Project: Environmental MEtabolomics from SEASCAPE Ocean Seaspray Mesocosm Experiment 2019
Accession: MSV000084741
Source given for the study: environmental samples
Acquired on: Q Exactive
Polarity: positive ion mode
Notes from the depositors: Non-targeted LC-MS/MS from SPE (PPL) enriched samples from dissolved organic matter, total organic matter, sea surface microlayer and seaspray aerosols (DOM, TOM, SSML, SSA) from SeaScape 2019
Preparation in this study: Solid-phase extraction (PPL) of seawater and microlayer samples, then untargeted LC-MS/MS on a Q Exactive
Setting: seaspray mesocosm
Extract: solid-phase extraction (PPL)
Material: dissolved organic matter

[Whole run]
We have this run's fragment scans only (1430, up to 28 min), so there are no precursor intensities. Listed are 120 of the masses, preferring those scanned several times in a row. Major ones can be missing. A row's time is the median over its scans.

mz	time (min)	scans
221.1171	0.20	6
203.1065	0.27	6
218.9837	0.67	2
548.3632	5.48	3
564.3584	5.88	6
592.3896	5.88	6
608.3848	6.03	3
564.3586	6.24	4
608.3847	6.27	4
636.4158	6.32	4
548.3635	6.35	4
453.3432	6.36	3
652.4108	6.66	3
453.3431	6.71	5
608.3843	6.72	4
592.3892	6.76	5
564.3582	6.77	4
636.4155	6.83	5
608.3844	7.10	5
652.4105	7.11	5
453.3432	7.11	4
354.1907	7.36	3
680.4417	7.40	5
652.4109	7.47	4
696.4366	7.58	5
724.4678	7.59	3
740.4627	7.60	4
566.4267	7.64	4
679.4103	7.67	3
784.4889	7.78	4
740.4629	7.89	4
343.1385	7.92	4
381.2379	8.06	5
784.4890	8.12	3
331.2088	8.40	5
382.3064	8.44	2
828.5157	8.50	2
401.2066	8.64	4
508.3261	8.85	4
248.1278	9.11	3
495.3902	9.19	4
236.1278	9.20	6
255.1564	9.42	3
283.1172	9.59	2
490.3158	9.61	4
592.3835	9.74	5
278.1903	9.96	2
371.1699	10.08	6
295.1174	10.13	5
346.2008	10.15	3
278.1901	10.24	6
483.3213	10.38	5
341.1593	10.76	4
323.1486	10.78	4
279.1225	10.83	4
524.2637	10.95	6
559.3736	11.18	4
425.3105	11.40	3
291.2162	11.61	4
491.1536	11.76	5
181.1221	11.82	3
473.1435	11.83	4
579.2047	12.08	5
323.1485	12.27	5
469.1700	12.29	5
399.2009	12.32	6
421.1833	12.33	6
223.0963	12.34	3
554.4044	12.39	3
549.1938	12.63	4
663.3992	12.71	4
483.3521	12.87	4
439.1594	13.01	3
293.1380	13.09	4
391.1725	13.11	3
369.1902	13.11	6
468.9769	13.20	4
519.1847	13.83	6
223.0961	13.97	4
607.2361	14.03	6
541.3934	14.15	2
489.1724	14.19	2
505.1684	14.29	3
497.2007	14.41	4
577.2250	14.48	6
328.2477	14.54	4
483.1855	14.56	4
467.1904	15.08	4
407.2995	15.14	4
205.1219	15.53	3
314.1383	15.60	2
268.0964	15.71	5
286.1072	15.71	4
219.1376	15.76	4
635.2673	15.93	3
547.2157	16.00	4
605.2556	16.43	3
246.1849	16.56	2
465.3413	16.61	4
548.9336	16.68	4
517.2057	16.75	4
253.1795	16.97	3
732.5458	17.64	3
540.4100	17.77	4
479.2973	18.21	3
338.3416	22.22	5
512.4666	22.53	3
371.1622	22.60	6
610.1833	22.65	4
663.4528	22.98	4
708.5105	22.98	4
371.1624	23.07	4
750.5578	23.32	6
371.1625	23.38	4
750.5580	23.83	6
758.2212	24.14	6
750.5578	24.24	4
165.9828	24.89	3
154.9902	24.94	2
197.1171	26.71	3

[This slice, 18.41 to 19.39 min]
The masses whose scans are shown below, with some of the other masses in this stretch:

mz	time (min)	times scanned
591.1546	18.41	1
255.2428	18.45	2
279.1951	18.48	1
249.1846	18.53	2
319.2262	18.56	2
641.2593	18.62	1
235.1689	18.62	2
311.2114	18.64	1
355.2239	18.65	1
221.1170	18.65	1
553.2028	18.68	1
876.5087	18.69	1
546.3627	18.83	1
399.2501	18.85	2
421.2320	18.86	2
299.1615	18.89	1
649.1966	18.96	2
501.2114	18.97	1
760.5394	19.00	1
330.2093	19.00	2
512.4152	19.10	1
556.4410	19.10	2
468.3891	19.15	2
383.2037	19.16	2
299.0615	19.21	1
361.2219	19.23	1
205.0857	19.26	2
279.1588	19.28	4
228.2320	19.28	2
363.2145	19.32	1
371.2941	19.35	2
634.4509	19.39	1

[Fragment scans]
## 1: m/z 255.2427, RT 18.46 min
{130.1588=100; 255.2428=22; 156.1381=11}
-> C15H31N2O+; most likely C15H30N2O as [M+H]+. No structure assigned. Estimated probability 0.99. Class: Organic carbonic acids and derivatives.
Structure candidates for C15H30N2O [M+H]+, most likely first:
1,1-dibutyl-3-cyclohexylurea, CCCCN(CCCC)C(=O)NC1CCCCC1 0.32
3-cyclohexyl-1,1-bis(2-methylpropyl)urea, CC(C)CN(CC(C)C)C(=O)NC1CCCCC1 0.17
other 0.51
Annotated peaks:
m/z 130.1588 C8H20N+
m/z 156.1381 C9H18NO+ loss of C6H13N
m/z 255.2428 precursor

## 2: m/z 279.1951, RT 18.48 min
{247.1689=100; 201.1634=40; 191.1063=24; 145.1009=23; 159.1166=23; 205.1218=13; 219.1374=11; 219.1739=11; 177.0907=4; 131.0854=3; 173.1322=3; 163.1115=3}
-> The ion is C17H27O3+. Estimated probability 1.00.
Annotated peaks:
m/z 145.1009 C11H13+
m/z 159.1166 C12H15+
m/z 191.1063 C12H15O2+ loss of C5H12O
m/z 201.1634 C15H21+ loss of C2H6O3
m/z 205.1218 C13H17O2+ loss of C4H10O
m/z 219.1374 C14H19O2+ loss of C3H8O
m/z 219.1739 C15H23O+ loss of C2H4O2
m/z 247.1689 C16H23O2+ loss of CH4O

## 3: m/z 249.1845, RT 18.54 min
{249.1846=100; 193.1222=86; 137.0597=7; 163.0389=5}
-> [M+H]+ of C16H24O2, probably 3',5'-Bis(tert-butyl)-4'-hydroxyacetophenone, CC(=O)c1cc(C(C)(C)C)c(O)c(C(C)(C)C)c1. Estimated probability 0.82.
Structure candidates for C16H24O2 [M+H]+, most likely first:
3',5'-Bis(tert-butyl)-4'-hydroxyacetophenone, CC(=O)c1cc(C(C)(C)C)c(O)c(C(C)(C)C)c1 0.82
1-(3,5-dibutyl-4-hydroxyphenyl)ethanone, CCCCc1cc(C(C)=O)cc(CCCC)c1O 0.04
other 0.14
Annotated peaks:
m/z 137.0597 C8H9O2+
m/z 193.1222 C12H17O2+ from *c1cc(C(C)=O)cc(C(C)(C)C)c1O
m/z 249.1846 precursor

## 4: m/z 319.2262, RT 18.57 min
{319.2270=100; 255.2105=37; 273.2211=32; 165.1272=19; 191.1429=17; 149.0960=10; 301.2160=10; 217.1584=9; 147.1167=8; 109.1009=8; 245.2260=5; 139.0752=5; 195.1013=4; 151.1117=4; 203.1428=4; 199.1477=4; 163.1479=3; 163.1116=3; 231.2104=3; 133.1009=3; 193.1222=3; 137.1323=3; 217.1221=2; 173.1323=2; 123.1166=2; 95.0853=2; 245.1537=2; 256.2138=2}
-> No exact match. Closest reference: 7-hydroxy-1,4a-dimethyl-9-oxo-7-propan-2-yl-2,3,4,4b,5,6,10,10a-octahydrophenanthrene-1-carboxylic acid, CC(C)C1(O)C=C2C(=O)CC3C(C)(C(=O)O)CCCC3(C)C2CC1 ([M+H-H2O]+ 317.2111), shifted by +2.0157 (+H2). Ion formula C20H31O3+. Suggests two more hydrogens (a reduced form). The scaffold is a hypothesis.
Annotated peaks:
m/z 95.0853 C7H11+
m/z 109.1009 C8H13+
m/z 123.1166 C9H15+
m/z 133.1009 C10H13+
m/z 137.1323 C10H17+
m/z 139.0752 C8H11O2+
m/z 147.1167 C11H15+
m/z 149.0960 C10H13O+
m/z 151.1117 C10H15O+
m/z 163.1116 C11H15O+
m/z 163.1479 C12H19+
m/z 165.1272 C11H17O+
m/z 173.1323 C13H17+
m/z 191.1429 C13H19O+
m/z 199.1477 C15H19+
m/z 203.1428 C14H19O+
m/z 217.1584 C15H21O+
m/z 231.2104 C17H27+ loss of C3H4O3
m/z 245.1537 C16H21O2+ loss of C4H10O
m/z 245.2260 C18H29+ loss of C2H2O3
m/z 255.2105 C19H27+ loss of CH2O2 + H2O
m/z 273.2211 C19H29O+ loss of CH2O2
m/z 301.2160 C20H29O2+ loss of H2O
m/z 319.2270 precursor

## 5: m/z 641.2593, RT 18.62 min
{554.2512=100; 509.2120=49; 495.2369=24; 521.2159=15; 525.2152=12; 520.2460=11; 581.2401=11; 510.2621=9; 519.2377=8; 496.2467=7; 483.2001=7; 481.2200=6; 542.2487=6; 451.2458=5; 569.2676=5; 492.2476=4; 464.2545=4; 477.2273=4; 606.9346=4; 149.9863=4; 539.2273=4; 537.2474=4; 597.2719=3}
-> C35H37N4O8+; most likely C35H36N4O8 as [M+H]+. No structure assigned. A better scan would help confirm this. Estimated probability 0.71.
Annotated peaks:
m/z 483.2001 C27H31O8+
m/z 496.2467 C32H34NO4+
m/z 510.2621 C33H36NO4+

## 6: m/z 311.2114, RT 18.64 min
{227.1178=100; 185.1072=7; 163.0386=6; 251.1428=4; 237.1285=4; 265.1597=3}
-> The ion is C20H27N2O+. Estimated probability 1.00. Class: Organonitrogen compounds.
Annotated peaks:
m/z 185.1072 C12H13N2+
m/z 227.1178 C14H15N2O+ loss of C6H12
m/z 251.1428 C18H19O+ loss of C2H8N2

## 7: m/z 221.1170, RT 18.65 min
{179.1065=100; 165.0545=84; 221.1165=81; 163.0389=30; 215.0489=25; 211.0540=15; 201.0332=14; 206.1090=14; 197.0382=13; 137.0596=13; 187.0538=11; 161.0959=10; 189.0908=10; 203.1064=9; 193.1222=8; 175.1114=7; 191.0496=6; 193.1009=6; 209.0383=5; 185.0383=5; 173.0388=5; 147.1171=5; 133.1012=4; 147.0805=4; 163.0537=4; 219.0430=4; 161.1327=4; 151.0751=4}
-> C13H17O3+; most likely C13H16O3 as [M+H]+. No structure assigned. Estimated probability 0.74.
Annotated peaks:
m/z 133.1012 C10H13+ loss of C3H4O3
m/z 137.0596 C8H9O2+ loss of C5H8O
m/z 147.1171 C11H15+ loss of C2H2O3
m/z 161.0959 C11H13O+ loss of C2H4O2
m/z 163.0389 C9H7O3+ loss of C4H10
m/z 165.0545 C9H9O3+ loss of C4H8
m/z 175.1114 C12H15O+ loss of CH2O2
m/z 179.1065 C11H15O2+ loss of C2H2O
m/z 189.0908 C12H13O2+ loss of CH4O
m/z 193.1222 C12H17O2+ loss of CO
m/z 203.1064 C13H15O2+ loss of H2O
m/z 221.1165 precursor

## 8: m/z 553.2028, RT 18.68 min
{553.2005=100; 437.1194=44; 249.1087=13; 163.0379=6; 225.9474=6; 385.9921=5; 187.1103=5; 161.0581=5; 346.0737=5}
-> Best ion formula, uncertain: C28H34NaO10+. Estimated probability 0.54.
Annotated peaks:
m/z 163.0379 C9H7O3+
m/z 249.1087 C12H18NaO4+
m/z 437.1194 C22H22NaO8+
m/z 553.2005 precursor

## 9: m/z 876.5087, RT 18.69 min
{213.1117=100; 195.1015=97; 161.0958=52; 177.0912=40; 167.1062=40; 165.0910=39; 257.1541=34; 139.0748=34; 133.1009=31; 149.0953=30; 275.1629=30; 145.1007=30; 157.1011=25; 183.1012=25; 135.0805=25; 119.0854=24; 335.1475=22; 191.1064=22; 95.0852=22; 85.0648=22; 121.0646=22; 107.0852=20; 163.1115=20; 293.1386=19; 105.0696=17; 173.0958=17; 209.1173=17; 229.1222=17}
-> [M+NH4]+ of C47H70O14; probably pectenotoxin 2, CC1=CC(C)CC2(C)CCC(O2)C23CCC(C)(CC(O2)C2OC(C)(CC2=O)C(O)C2CCC4(CCCC(O4)C(C)C(=O)OC4CC(C5(O)OCCC(C)C5O)OC4C=C1)O2)O3 or a near isomer. Estimated probability 0.89.
Structure candidates for C47H70O14 [M+NH4]+, most likely first:
pectenotoxin 2, CC1=CC(C)CC2(C)CCC(O2)C23CCC(C)(CC(O2)C2OC(C)(CC2=O)C(O)C2CCC4(CCCC(O4)C(C)C(=O)OC4CC(C5(O)OCCC(C)C5O)OC4C=C1)O2)O3 0.34
CC1=CC(C)CC2(C)CCC(O2)C23CCC(C)(CC(O2)C2OC(C)(CC2=O)C2OC4(CCCC(O4)C(C)C(=O)OC4CC(C5(O)OCCC(C)C5O)OC4C=C1)CCC2O)O3 0.06
other 0.60
Annotated peaks:
m/z 85.0648 C5H9O+
m/z 95.0852 C7H11+
m/z 105.0696 C8H9+
m/z 107.0852 C8H11+
m/z 119.0854 C9H11+
m/z 121.0646 C8H9O+
m/z 133.1009 C10H13+
m/z 135.0805 C9H11O+
m/z 139.0748 C8H11O2+
m/z 145.1007 C11H13+
m/z 149.0953 C10H13O+
m/z 157.1011 C12H13+
m/z 161.0958 C11H13O+
m/z 163.1115 C11H15O+
m/z 165.0910 C10H13O2+
m/z 167.1062 C10H15O2+
m/z 173.0958 C12H13O+
m/z 177.0912 C11H13O2+
m/z 183.1012 C10H15O3+
m/z 191.1064 C12H15O2+
m/z 195.1015 C11H15O3+
m/z 209.1173 C12H17O3+
m/z 213.1117 C11H17O4+
m/z 229.1222 C15H17O2+
m/z 257.1541 C17H21O2+
m/z 275.1629 C17H23O3+
m/z 293.1386 C16H21O5+
m/z 335.1475 C18H23O6+

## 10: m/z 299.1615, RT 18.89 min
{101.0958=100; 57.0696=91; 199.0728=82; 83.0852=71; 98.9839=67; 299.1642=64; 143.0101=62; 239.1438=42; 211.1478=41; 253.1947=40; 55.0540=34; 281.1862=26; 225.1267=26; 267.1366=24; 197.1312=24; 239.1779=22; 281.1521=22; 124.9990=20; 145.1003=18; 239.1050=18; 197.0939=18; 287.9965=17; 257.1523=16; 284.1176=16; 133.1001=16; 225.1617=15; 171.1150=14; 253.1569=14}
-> Tentatively Bis(2-butoxyethyl) hydrogen phosphate, CCCCOCCOP(=O)(O)OCCOCCCC (C12H27O6P, [M+H]+). Estimated probability 0.60. Class: Organic phosphoric acids and derivatives.
Structure candidates for C12H27O6P [M+H]+, most likely first:
Bis(2-butoxyethyl) hydrogen phosphate, CCCCOCCOP(=O)(O)OCCOCCCC 0.60
bis[2-(2-methylpropoxy)ethyl] hydrogen phosphate, CC(C)COCCOP(=O)(O)OCCOCC(C)C 0.04
other 0.36
Annotated peaks:
m/z 55.0540 C4H7+
m/z 57.0696 C4H9+
m/z 83.0852 C6H11+
m/z 98.9839 H4O4P+
m/z 101.0958 C6H13O+
m/z 124.9990 C2H6O4P+
m/z 133.1001 C10H13+
m/z 143.0101 C2H8O5P+
m/z 145.1003 C11H13+
m/z 197.0939 C7H18O4P+
m/z 199.0728 C6H16O5P+
m/z 225.1617 C10H26O3P+ loss of C2H2O3
m/z 299.1642 precursor

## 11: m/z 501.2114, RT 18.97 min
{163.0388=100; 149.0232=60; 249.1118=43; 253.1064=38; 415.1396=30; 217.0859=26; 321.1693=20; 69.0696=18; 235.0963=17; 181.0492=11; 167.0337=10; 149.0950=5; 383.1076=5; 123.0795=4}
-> C27H33O9+; most likely C27H32O9 as [M+H]+. No structure assigned. Estimated probability 0.82.
Annotated peaks:
m/z 69.0696 C5H9+
m/z 123.0795 C8H11O+
m/z 149.0232 C8H5O3+
m/z 149.0950 C10H13O+
m/z 163.0388 C9H7O3+
m/z 167.0337 C8H7O4+
m/z 181.0492 C9H9O4+
m/z 217.0859 C13H13O3+
m/z 235.0963 C13H15O4+
m/z 249.1118 C14H17O4+
m/z 253.1064 C13H17O5+
m/z 321.1693 C18H25O5+

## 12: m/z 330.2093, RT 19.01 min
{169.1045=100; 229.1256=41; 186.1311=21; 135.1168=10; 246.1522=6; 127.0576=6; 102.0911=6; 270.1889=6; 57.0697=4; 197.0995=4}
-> C17H32NO3S+; most likely C17H31NO3S as [M+H]+. No structure assigned. Estimated probability 0.92. Class: Carboxylic acids and derivatives.
Annotated peaks:
m/z 57.0697 C4H9+
m/z 102.0911 C5H12NO+
m/z 127.0576 C7H11S+
m/z 135.1168 C10H15+
m/z 169.1045 C10H17S+
m/z 186.1311 C10H20NS+
m/z 229.1256 C12H21O2S+
m/z 246.1522 C12H24NO2S+ loss of C5H8O
m/z 270.1889 C15H28NOS+ loss of C2H4O2

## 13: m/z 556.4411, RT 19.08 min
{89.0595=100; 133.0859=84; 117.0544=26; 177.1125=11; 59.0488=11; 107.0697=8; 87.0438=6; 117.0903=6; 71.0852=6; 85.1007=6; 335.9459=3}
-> Tentatively Octaethylene glycol monododecyl ether, CCCCCCCCCCCCOCCOCCOCCOCCOCCOCCOCCOCCO or a related isomer (C28H58O9, [M+NH4]+). Estimated probability 0.69. Class: Organooxygen compounds.
Annotated peaks:
m/z 59.0488 C3H7O+
m/z 71.0852 C5H11+
m/z 85.1007 C6H13+
m/z 87.0438 C4H7O2+
m/z 89.0595 C4H9O2+
m/z 107.0697 C4H11O3+
m/z 117.0544 C5H9O3+
m/z 117.0903 C6H13O2+
m/z 133.0859 C6H13O3+
m/z 177.1125 C8H17O4+

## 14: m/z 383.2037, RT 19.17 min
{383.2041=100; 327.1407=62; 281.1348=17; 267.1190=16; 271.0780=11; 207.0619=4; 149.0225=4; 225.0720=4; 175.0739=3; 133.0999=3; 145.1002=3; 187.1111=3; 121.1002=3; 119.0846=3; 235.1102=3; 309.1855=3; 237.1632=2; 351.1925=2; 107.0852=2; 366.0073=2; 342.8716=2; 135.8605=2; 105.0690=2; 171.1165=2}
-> [M+Na]+ of C18H32O7, probably Tributyl citrate, CCCCOC(=O)CC(O)(CC(=O)OCCCC)C(=O)OCCCC. Estimated probability 0.83. Class: Carboxylic acids and derivatives.
Structure candidates for C18H32O7 [M+Na]+, most likely first:
Tributyl citrate, CCCCOC(=O)CC(O)(CC(=O)OCCCC)C(=O)OCCCC 0.83
tris(2-methylpropyl) 2-hydroxypropane-1,2,3-tricarboxylate, CC(C)COC(=O)CC(O)(CC(=O)OCC(C)C)C(=O)OCC(C)C 0.06
other 0.11
Annotated peaks:
m/z 119.0846 C9H11+
m/z 121.1002 C9H13+
m/z 133.0999 C10H13+
m/z 145.1002 C11H13+
m/z 149.0225 C8H5O3+
m/z 187.1111 C13H15O+
m/z 207.0619 C9H12NaO4+
m/z 225.0720 C9H14NaO5+
m/z 267.1190 C12H20NaO5+
m/z 271.0780 C10H16NaO7+
m/z 281.1348 C13H22NaO5+
m/z 327.1407 C14H24NaO7+ loss of C4H8
m/z 383.2041 precursor

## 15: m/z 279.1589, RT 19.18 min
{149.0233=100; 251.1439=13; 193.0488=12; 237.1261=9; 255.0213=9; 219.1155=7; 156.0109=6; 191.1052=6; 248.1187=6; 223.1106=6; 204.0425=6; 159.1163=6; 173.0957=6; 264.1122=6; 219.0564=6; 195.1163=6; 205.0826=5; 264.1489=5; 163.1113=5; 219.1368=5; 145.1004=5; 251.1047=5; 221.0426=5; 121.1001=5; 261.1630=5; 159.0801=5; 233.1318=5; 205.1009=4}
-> Tentatively Dibutyl phthalate, CCCCOC(=O)c1ccccc1C(=O)OCCCC or a related isomer (C16H22O4, [M+H]+). Estimated probability 0.56. Class: Benzene and substituted derivatives.
Structure candidates for C16H22O4 [M+H]+, most likely first:
Dibutyl phthalate, CCCCOC(=O)c1ccccc1C(=O)OCCCC 0.26
Butyl isobutyl phthalate, CCCCOC(=O)c1ccccc1C(=O)OCC(C)C 0.06
other 0.68
Annotated peaks:
m/z 121.1001 C9H13+
m/z 145.1004 C11H13+
m/z 149.0233 C8H5O3+
m/z 159.0801 C11H11O+
m/z 159.1163 C12H15+
m/z 163.1113 C11H15O+
m/z 173.0957 C12H13O+
m/z 193.0488 C10H9O4+ loss of C6H14
m/z 195.1163 C15H15+
m/z 219.1368 C14H19O2+ loss of C2H4O2

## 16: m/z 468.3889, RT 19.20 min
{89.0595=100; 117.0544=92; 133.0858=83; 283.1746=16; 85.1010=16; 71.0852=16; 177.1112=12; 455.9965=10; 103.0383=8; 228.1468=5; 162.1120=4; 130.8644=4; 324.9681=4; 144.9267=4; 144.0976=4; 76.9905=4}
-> C24H54NO7+; most likely C24H50O7 as [M+NH4]+. No structure assigned. Estimated probability 0.83. Class: Organooxygen compounds.
Structure candidates for C24H50O7 [M+NH4]+, most likely first:
Hexaethylene glycol monododecyl ether, CCCCCCCCCCCCOCCOCCOCCOCCOCCOCCO 0.34
CCCCCCCCCCC(C)OCCOCCOCCOCCOCCOCCO (in silico) 0.05
other 0.61
Annotated peaks:
m/z 71.0852 C5H11+
m/z 85.1010 C6H13+
m/z 103.0383 C4H7O3+
m/z 117.0544 C5H9O3+
m/z 162.1120 C7H16NO3+
m/z 283.1746 C12H27O7+

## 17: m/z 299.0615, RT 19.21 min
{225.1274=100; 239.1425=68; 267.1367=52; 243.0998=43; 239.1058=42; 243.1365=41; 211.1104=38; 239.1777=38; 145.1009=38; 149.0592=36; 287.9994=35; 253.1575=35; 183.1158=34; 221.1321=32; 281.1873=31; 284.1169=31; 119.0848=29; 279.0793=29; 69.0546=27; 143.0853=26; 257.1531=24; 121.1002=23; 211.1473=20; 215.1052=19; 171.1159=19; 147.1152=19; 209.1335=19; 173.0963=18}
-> Not annotated.

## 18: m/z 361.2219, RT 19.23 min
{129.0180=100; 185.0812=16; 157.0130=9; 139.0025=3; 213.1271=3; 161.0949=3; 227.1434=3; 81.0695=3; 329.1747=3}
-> Comes out with scan 14, and together they fit one molecule, C18H32O7, as [M+Na]+ there and [M+H]+ here. [M+H]+ of C18H32O7, probably Tributyl citrate, CCCCOC(=O)CC(O)(CC(=O)OCCCC)C(=O)OCCCC. Estimated probability 0.80. Class: Carboxylic acids and derivatives.
Structure candidates for C18H32O7 [M+H]+, most likely first:
Tributyl citrate, CCCCOC(=O)CC(O)(CC(=O)OCCCC)C(=O)OCCCC 0.80
tris(2-methylpropyl) 2-hydroxypropane-1,2,3-tricarboxylate, CC(C)COC(=O)CC(O)(CC(=O)OCC(C)C)C(=O)OCC(C)C 0.05
other 0.15
Annotated peaks:
m/z 129.0180 C5H5O4+
m/z 157.0130 C6H5O5+
m/z 185.0812 C9H13O4+

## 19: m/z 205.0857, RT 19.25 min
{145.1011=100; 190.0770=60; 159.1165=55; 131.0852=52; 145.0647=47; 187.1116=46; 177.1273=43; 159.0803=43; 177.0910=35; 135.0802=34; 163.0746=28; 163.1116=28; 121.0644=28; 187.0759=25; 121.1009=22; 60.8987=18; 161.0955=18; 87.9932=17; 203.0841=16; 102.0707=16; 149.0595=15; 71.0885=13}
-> The ion is C12H13O3+. Estimated probability 0.99.
Annotated peaks:
m/z 121.0644 C8H9O+ loss of C4H4O2
m/z 121.1009 C9H13+ loss of C3O3
m/z 131.0852 C10H11+ loss of C2H2O3
m/z 135.0802 C9H11O+ loss of C3H2O2
m/z 145.0647 C10H9O+ loss of C2H4O2
m/z 149.0595 C9H9O2+ loss of C3H4O
m/z 159.0803 C11H11O+ loss of CH2O2
m/z 161.0955 C11H13O+ loss of CO2
m/z 163.0746 C10H11O2+ loss of C2H2O
m/z 177.0910 C11H13O2+ loss of CO
m/z 187.0759 C12H11O2+ loss of H2O

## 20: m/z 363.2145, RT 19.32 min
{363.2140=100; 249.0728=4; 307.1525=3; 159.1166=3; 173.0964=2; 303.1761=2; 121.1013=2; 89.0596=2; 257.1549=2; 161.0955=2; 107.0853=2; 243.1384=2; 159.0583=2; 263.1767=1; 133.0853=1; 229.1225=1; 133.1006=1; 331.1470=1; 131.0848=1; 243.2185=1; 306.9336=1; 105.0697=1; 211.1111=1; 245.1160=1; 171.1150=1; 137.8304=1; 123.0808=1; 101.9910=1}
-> Best ion formula, uncertain: C19H32NaO5+. Another ion of the same compound would help confirm this. Estimated probability 0.62.
Annotated peaks:
m/z 105.0697 C8H9+
m/z 107.0853 C8H11+
m/z 121.1013 C9H13+
m/z 123.0808 C8H11O+
m/z 131.0848 C10H11+
m/z 133.1006 C10H13+
m/z 159.1166 C12H15+
m/z 161.0955 C11H13O+
m/z 173.0964 C12H13O+
m/z 243.1384 C16H19O2+
m/z 249.0728 C11H14NaO5+
m/z 363.2140 precursor

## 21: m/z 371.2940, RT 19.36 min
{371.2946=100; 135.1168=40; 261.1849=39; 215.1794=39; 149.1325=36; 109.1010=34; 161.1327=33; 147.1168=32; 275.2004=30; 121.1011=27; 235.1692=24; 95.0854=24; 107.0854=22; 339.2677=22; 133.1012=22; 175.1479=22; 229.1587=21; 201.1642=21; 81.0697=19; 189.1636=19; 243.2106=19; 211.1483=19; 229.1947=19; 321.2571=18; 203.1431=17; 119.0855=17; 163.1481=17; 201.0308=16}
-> [M+H-2H2O]+ of C25H42O4; probably Methyl Deoxycholate, COC(=O)CCC(C)C1CCC2C3CCC4CC(O)CCC4(C)C3CC(O)C12C or a near isomer. Estimated probability 0.83. Class: Steroids and steroid derivatives.
Structure candidates, most likely first:
Methyl Deoxycholate, COC(=O)CCC(C)C1CCC2C3CCC4CC(O)CCC4(C)C3CC(O)C12C as [M+H-2H2O]+ 0.48
COC(=O)CCC(C)C1CCC2C3C(O)CC4CC(O)CCC4(C)C3CCC12C as [M+H-2H2O]+ 0.06
COC(=O)CCC(C)C1CCC2C3CCC4C=CCCC4(C)C3CC(O)C12C as [M+H-H2O]+ 0.05
COC(=O)CCC(C)C1CCC2C3CCC4CC(O)CCC4(C)C3C(O)CC12C as [M+H-2H2O]+ 0.05
CC(CCC(=O)O)C1(C)CCC2C3C(O)CC4CC(O)CCC4(C)C3CCC21C as [M+H-2H2O]+ 0.03
other 0.33
Annotated peaks:
m/z 81.0697 C6H9+
m/z 95.0854 C7H11+
m/z 107.0854 C8H11+
m/z 109.1010 C8H13+
m/z 119.0855 C9H11+
m/z 121.1011 C9H13+
m/z 133.1012 C10H13+
m/z 135.1168 C10H15+
m/z 147.1168 C11H15+
m/z 149.1325 C11H17+
m/z 161.1327 C12H17+
m/z 163.1481 C12H19+
m/z 175.1479 C13H19+
m/z 189.1636 C14H21+
m/z 201.1642 C15H21+
m/z 203.1431 C14H19O+
m/z 211.1483 C16H19+
m/z 215.1794 C16H23+
m/z 229.1587 C16H21O+
m/z 229.1947 C17H25+
m/z 235.1692 C15H23O2+
m/z 243.2106 C18H27+
m/z 261.1849 C17H25O2+
m/z 275.2004 C18H27O2+ loss of C7H12
m/z 321.2571 C24H33+
m/z 339.2677 C24H35O+ loss of CH4O
m/z 371.2946 precursor

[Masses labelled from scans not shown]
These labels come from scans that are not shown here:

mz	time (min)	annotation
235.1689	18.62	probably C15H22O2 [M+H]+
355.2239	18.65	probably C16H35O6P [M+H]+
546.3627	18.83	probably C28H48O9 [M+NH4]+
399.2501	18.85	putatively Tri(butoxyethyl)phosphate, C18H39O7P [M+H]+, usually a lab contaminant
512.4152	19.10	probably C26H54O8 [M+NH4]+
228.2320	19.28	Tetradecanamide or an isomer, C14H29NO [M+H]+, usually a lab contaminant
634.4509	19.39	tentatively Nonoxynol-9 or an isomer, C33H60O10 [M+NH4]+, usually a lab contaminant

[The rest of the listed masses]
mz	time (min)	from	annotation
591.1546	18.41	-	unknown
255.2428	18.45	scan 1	probably C15H30N2O [M+H]+
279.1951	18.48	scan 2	C17H27O3+
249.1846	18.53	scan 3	likely 3',5'-Bis(tert-butyl)-4'-hydroxyacetophenone, C16H24O2 [M+H]+, usually a lab contaminant
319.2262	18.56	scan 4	C20H31O3+
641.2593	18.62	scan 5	probably C35H36N4O8 [M+H]+
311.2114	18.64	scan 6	C20H27N2O+
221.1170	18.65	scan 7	probably C13H16O3 [M+H]+
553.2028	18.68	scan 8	tentatively C28H34NaO10+
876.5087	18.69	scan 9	likely pectenotoxin 2 or an isomer, C47H70O14 [M+NH4]+
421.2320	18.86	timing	probably [M+Na]+ of the molecule that gives 399.2501 (putatively Tri(butoxyethyl)phosphate), usually a lab contaminant
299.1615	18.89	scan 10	tentatively Bis(2-butoxyethyl) hydrogen phosphate, C12H27O6P [M+H]+, usually a lab contaminant
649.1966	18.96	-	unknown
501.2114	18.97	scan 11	probably C27H32O9 [M+H]+
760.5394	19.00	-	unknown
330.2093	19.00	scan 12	probably C17H31NO3S [M+H]+
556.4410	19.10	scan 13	tentatively Octaethylene glycol monododecyl ether or an isomer, C28H58O9 [M+NH4]+, usually a lab contaminant
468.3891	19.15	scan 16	probably C24H50O7 [M+NH4]+
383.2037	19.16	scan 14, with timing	probably [M+Na]+ of the molecule that gives 361.2219 (likely Tributyl citrate), usually a lab contaminant
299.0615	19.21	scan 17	unknown
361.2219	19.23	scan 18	likely Tributyl citrate, C18H32O7 [M+H]+, usually a lab contaminant
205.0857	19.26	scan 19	C12H13O3+
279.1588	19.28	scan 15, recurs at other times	tentatively Dibutyl phthalate or an isomer, C16H22O4 [M+H]+, usually a lab contaminant (perhaps background, or a peak's tail)
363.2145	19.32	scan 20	tentatively C19H32NaO5+
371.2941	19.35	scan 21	likely Methyl Deoxycholate or an isomer, C25H42O4 [M+H-2H2O]+

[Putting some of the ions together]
- At 18.85 min, 2 masses probably come from one molecule, putatively Tri(butoxyethyl)phosphate (C18H39O7P), usually a lab contaminant: 399.2501 [M+H]+ and 421.2320 [M+Na]+.
- At 19.23 min, 2 masses probably come from one molecule, likely Tributyl citrate (C18H32O7), usually a lab contaminant: 361.2219 [M+H]+ and 383.2037 [M+Na]+.